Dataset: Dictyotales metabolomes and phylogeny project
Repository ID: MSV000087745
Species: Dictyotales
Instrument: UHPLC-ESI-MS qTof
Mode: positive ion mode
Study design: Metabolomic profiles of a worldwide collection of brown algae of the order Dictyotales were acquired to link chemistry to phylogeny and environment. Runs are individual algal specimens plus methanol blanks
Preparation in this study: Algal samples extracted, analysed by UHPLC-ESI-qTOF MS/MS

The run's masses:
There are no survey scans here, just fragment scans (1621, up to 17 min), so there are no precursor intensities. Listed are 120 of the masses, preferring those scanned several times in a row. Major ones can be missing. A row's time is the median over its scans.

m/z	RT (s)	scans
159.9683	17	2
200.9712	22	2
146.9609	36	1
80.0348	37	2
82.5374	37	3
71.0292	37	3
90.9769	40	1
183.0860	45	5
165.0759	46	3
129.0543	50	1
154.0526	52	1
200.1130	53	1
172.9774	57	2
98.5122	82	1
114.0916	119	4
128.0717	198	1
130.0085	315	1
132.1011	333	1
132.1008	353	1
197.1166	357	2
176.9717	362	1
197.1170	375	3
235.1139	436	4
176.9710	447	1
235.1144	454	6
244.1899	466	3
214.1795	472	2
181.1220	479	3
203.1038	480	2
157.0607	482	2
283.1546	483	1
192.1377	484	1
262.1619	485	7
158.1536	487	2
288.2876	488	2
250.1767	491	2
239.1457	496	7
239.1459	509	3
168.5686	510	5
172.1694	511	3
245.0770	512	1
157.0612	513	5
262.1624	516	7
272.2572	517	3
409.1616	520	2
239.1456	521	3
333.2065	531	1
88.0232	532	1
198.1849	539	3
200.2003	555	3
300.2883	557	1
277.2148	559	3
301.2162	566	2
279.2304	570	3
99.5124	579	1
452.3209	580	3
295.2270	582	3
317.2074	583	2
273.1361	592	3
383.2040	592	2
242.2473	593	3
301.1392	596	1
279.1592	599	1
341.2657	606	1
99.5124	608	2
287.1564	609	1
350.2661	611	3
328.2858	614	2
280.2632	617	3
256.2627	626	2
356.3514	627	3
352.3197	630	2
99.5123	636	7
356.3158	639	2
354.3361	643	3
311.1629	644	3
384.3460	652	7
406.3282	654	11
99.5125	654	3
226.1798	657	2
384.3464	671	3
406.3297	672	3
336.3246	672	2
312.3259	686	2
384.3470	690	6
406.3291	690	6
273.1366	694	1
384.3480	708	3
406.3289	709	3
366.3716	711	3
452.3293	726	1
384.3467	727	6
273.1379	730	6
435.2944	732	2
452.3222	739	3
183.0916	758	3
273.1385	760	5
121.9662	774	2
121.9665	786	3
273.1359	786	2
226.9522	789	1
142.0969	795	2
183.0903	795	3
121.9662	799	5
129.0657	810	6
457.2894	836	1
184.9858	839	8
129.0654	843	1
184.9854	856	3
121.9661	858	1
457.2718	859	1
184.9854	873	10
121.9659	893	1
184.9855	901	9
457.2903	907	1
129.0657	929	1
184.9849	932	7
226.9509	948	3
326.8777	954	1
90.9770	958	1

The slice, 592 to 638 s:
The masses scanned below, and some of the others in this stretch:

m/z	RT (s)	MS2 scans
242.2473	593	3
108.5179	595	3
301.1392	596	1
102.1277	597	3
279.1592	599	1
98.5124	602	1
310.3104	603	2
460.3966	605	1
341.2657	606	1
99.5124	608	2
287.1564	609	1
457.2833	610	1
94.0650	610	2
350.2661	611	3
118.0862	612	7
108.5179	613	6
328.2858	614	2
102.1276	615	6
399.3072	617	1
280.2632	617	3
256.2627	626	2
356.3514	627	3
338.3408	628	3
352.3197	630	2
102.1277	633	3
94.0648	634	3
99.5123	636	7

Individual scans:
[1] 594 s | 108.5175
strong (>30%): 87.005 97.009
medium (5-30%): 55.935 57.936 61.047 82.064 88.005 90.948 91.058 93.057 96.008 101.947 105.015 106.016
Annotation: No formula scored well. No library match.

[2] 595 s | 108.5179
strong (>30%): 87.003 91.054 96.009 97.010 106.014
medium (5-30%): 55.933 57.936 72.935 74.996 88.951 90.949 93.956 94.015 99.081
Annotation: No formula scored well. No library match.

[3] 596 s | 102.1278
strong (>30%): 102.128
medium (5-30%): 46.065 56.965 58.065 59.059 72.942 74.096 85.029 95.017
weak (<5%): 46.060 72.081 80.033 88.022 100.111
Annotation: [M+H]+ of C6H15N; best candidate, uncertain: Triethylamine, CCN(CC)CC. Class: Organonitrogen compounds.
Peak assignments:
- 102.128 = C6H16N+ (precursor)
- 74.096 = C4H12N+
- 72.081 = C4H10N+
- 58.065 = C3H8N+
- 46.065 = C2H8N+
Ranked candidates for C6H15N [M+H]+:
- 0.63 Triethylamine, CCN(CC)CC
- 0.37 not listed

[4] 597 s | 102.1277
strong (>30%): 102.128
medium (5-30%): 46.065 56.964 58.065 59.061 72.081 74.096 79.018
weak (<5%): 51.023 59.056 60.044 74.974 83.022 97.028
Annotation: [M+H]+ of C6H15N; best candidate, uncertain: Triethylamine, CCN(CC)CC. Class: Organonitrogen compounds.
Peak assignments:
- 102.128 = C6H16N+ (precursor)
- 74.096 = C4H12N+
- 72.081 = C4H10N+
- 58.065 = C3H8N+
- 46.065 = C2H8N+
Ranked candidates for C6H15N [M+H]+:
- 0.62 Triethylamine, CCN(CC)CC
- 0.38 not listed

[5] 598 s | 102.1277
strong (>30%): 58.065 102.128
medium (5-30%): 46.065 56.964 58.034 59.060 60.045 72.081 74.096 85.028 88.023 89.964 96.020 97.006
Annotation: [M+H]+ of C6H15N; best candidate, uncertain: Triethylamine, CCN(CC)CC.

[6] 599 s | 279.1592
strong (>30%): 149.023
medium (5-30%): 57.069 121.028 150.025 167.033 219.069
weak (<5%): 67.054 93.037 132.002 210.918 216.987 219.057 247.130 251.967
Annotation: Likely formula C16H22O4 ([M+H]+, ion C16H23O4+). Class: Benzene and substituted derivatives.
Peak assignments:
- 167.033 = C8H7O4+
- 149.023 = C8H5O3+
- 121.028 = C7H5O2+
- 57.069 = C4H9+
Ranked candidates for C16H22O4 [M+H]+:
- 0.07 Diisobutyl phthalate, CC(C)COC(=O)c1ccccc1C(=O)OCC(C)C
- 0.05 Octyl hydrogen phthalate, CCCCCCCCOC(=O)c1ccccc1C(=O)O
- 0.04 Dibutyl phthalate, CCCCOC(=O)c1ccccc1C(=O)OCCCC
- 0.84 not listed

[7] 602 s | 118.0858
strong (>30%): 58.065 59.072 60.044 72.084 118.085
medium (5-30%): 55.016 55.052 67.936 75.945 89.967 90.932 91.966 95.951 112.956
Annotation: Composition C5H12NO2+; not identified further.

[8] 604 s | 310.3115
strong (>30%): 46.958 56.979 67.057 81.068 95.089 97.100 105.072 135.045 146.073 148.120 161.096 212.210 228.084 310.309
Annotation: By mass alone: 97.100 C7H13+. No formula scored well. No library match.

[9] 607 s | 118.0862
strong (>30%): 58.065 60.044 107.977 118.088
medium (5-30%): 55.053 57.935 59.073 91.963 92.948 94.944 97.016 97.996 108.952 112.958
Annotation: Precursor loses C2H4O2 to 58.065. By mass alone: 60.044 C2H6NO+, 58.065 C3H8N+. No formula scored well. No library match.

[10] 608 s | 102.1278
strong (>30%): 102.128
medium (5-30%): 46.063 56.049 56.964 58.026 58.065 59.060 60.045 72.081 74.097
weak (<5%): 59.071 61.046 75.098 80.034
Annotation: [M+H]+ of C6H15N; best candidate, uncertain: Triethylamine, CCN(CC)CC. Class: Organonitrogen compounds.
Peak assignments:
- 102.128 = C6H16N+ (precursor)
- 74.097 = C4H12N+
- 72.081 = C4H10N+
- 58.065 = C3H8N+
Ranked candidates for C6H15N [M+H]+:
- 0.62 Triethylamine, CCN(CC)CC
- 0.38 not listed

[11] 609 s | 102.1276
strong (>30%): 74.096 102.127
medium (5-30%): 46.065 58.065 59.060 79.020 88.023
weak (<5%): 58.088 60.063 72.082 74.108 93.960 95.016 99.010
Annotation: [M+H]+ of C6H15N; best candidate, uncertain: Triethylamine, CCN(CC)CC. Class: Organonitrogen compounds. A better scan would help confirm this.
Peak assignments:
- 102.127 = C6H16N+ (precursor)
- 74.096 = C4H12N+
- 58.065 = C3H8N+
- 46.065 = C2H8N+
Ranked candidates for C6H15N [M+H]+:
- 0.61 Triethylamine, CCN(CC)CC
- 0.39 not listed

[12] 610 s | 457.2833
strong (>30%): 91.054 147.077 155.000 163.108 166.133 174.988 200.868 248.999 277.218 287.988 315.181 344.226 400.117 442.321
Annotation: By mass alone: 166.133 C9H16N3+, 91.054 C7H7+. No formula scored well. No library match.

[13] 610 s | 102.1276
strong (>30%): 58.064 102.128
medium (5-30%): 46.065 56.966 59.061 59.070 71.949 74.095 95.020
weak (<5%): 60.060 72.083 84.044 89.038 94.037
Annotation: Composition C6H16N+; not identified further. A better scan would help confirm this.

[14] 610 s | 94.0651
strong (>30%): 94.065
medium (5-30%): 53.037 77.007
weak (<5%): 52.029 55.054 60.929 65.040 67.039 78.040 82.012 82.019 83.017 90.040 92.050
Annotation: Composition C6H8N+; not identified further.

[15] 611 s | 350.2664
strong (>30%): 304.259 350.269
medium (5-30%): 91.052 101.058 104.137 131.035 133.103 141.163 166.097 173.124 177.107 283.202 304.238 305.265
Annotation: Tentative composition C21H36NO3+. A better scan would help confirm this.

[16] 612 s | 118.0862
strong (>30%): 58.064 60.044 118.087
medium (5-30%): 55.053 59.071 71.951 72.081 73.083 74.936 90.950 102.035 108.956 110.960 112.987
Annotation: Composition C5H12NO2+; not identified further.

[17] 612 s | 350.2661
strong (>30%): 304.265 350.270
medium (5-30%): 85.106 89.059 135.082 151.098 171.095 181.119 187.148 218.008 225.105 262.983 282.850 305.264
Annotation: Composition C21H36NO3+; not identified further. A better scan would help confirm this.
Peak assignments:
- 350.270 = C21H36NO3+ (precursor)
- 304.265 = C20H34NO+
- 187.148 = C14H19+

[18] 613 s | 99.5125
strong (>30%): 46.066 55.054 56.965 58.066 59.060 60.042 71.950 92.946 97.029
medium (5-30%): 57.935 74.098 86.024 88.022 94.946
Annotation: No formula scored well. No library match.

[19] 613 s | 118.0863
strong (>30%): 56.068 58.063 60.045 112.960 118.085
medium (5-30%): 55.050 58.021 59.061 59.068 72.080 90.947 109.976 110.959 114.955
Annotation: Composition C5H12NO2+; not identified further. Much of the strong signal is not assigned to this ion.

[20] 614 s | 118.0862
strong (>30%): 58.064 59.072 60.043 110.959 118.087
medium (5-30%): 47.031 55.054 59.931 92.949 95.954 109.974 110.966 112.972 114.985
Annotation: Composition C5H12NO2+; not identified further.

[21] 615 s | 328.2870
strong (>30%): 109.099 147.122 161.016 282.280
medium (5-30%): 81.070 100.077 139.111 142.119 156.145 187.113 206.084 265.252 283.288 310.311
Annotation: By mass alone: 81.070 C6H9+. No formula scored well. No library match.

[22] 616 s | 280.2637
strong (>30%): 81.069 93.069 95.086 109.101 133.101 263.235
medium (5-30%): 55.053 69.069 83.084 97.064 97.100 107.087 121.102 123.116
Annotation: A weak lead: FA 18:2 amide, C18H33NO, [M+H]+.
Peak assignments:
- 133.101 = C10H13+
- 123.116 = C9H15+
- 109.101 = C8H13+
- 97.100 = C7H13+
- 95.086 = C7H11+
- 93.069 = C7H9+
- 69.069 = C5H9+
- 55.053 = C4H7+

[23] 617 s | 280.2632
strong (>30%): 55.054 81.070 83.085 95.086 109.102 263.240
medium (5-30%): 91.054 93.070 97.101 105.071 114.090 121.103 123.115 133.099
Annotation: A weak lead: FA 18:2 amide, C18H33NO, [M+H]+.
Peak assignments:
- 109.102 = C8H13+
- 105.071 = C8H9+
- 97.101 = C7H13+
- 95.086 = C7H11+
- 93.070 = C7H9+
- 91.054 = C7H7+
- 83.085 = C6H11+
- 81.070 = C6H9+
- 55.054 = C4H7+

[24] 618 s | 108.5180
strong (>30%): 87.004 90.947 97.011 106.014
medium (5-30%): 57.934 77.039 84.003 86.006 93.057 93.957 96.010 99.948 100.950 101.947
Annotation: No formula scored well. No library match.

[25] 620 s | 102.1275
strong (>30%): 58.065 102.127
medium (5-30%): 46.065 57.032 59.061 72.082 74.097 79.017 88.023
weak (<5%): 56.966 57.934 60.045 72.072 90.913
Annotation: [M+H]+ of C6H15N; best candidate, uncertain: Triethylamine, CCN(CC)CC. Class: Organonitrogen compounds.
Peak assignments:
- 102.127 = C6H16N+ (precursor)
- 74.097 = C4H12N+
- 58.065 = C3H8N+
- 46.065 = C2H8N+
Ranked candidates for C6H15N [M+H]+:
- 0.65 Triethylamine, CCN(CC)CC
- 0.35 not listed

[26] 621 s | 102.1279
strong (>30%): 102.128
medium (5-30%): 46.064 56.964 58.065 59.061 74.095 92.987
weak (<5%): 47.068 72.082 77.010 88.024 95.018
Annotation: Composition C6H16N+; not identified further. A better scan would help confirm this.

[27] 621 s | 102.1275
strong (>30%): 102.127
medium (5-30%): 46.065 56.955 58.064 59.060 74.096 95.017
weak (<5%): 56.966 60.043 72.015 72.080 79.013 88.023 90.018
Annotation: Composition C6H16N+; not identified further. A better scan would help confirm this.

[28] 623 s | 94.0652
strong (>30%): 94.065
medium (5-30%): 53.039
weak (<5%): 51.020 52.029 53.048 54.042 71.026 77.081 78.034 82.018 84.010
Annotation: Composition C6H8N+; not identified further. A better scan would help confirm this.
Peak assignments:
- 94.065 = C6H8N+ (precursor)
- 78.034 = C5H4N+
- 53.039 = C4H5+
Ranked candidates:
- 0.47 N-Methylpyridinium, C[n+]1ccccc1 as [M]+
- 0.17 2-Methylpyridine, Cc1ccccn1 as [M+H]+
- 0.05 4-Methylpyridine, Cc1ccncc1 as [M+H]+
- 0.04 3-Methylpyridine, Cc1cccnc1 as [M+H]+
- 0.27 not listed

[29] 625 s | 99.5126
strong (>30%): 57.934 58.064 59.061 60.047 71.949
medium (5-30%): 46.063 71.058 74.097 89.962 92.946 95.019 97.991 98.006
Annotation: No formula scored well. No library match.

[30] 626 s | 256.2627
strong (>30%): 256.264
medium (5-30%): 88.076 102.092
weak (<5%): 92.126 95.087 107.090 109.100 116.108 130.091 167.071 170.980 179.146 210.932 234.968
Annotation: Likely formula C16H33NO ([M+H]+, ion C16H34NO+).

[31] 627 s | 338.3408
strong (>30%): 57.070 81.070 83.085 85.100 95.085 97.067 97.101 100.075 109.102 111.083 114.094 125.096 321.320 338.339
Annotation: Likely formula C22H43NO ([M+H]+, ion C22H44NO+). Class: Fatty Acyls.
Peak assignments:
- 338.339 = C22H44NO+ (precursor)
- 125.096 = C8H13O+
- 109.102 = C8H13+
- 100.075 = C5H10NO+
- 97.101 = C7H13+
- 95.085 = C7H11+
- 85.100 = C6H13+
- 83.085 = C6H11+
- 81.070 = C6H9+
- 57.070 = C4H9+

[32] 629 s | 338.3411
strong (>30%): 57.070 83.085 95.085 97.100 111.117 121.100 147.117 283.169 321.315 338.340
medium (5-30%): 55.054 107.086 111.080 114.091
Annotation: Composition C22H44NO+; not identified further. Class: Fatty Acyls.
Peak assignments:
- 338.340 = C22H44NO+ (precursor)
- 321.315 = C22H41O+
- 147.117 = C11H15+
- 121.100 = C9H13+
- 114.091 = C6H12NO+
- 111.117 = C8H15+
- 111.080 = C7H11O+
- 107.086 = C8H11+
- 97.100 = C7H13+
- 95.085 = C7H11+
- 83.085 = C6H11+
- 57.070 = C4H9+
- 55.054 = C4H7+

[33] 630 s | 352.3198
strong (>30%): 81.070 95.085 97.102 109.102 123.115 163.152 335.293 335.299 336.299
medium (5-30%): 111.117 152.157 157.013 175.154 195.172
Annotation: Tentative composition C22H42NO2+.

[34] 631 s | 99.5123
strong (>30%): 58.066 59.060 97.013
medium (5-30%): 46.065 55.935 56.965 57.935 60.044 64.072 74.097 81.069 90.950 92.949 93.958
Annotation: No formula scored well. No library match.

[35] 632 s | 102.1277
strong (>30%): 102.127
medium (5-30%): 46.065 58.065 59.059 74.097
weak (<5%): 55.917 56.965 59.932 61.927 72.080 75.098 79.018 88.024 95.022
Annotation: [M+H]+ of C6H15N; best candidate, uncertain: Triethylamine, CCN(CC)CC. Class: Organonitrogen compounds. A better scan would help confirm this.
Peak assignments:
- 102.127 = C6H16N+ (precursor)
- 74.097 = C4H12N+
- 72.080 = C4H10N+
- 58.065 = C3H8N+
- 46.065 = C2H8N+
Ranked candidates for C6H15N [M+H]+:
- 0.61 Triethylamine, CCN(CC)CC
- 0.39 not listed

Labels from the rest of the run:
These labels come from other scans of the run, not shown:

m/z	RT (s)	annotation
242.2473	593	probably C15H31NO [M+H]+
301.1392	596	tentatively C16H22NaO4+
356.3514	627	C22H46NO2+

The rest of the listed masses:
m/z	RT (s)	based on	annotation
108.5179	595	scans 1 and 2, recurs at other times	unknown (perhaps background, or a peak's tail)
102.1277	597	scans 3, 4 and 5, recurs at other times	tentatively Triethylamine, C6H15N [M+H]+, usually a lab contaminant (perhaps background, or a peak's tail)
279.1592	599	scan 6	probably C16H22O4 [M+H]+
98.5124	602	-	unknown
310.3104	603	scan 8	unknown
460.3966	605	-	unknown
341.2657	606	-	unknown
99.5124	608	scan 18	unknown
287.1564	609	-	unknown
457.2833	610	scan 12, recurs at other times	unknown (perhaps background, or a peak's tail)
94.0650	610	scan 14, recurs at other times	probably C6H8N+ (perhaps background, or a peak's tail)
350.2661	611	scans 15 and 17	tentatively C21H36NO3+
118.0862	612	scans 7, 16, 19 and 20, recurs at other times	probably C5H12NO2+ (perhaps background, or a peak's tail)
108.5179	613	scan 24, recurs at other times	unknown (perhaps background, or a peak's tail)
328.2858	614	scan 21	unknown
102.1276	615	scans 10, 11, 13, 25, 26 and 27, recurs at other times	tentatively Triethylamine, C6H15N [M+H]+, usually a lab contaminant (perhaps background, or a peak's tail)
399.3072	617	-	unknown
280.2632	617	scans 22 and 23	tentatively FA 18:2 amide, C18H33NO [M+H]+
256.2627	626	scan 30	probably C16H33NO [M+H]+
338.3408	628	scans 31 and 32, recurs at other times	probably C22H43NO [M+H]+ (perhaps background, or a peak's tail)
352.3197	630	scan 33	tentatively C22H42NO2+
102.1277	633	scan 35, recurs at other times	tentatively Triethylamine, C6H15N [M+H]+, usually a lab contaminant (perhaps background, or a peak's tail)
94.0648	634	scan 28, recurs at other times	probably C6H8N+ (perhaps background, or a peak's tail)
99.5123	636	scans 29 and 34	unknown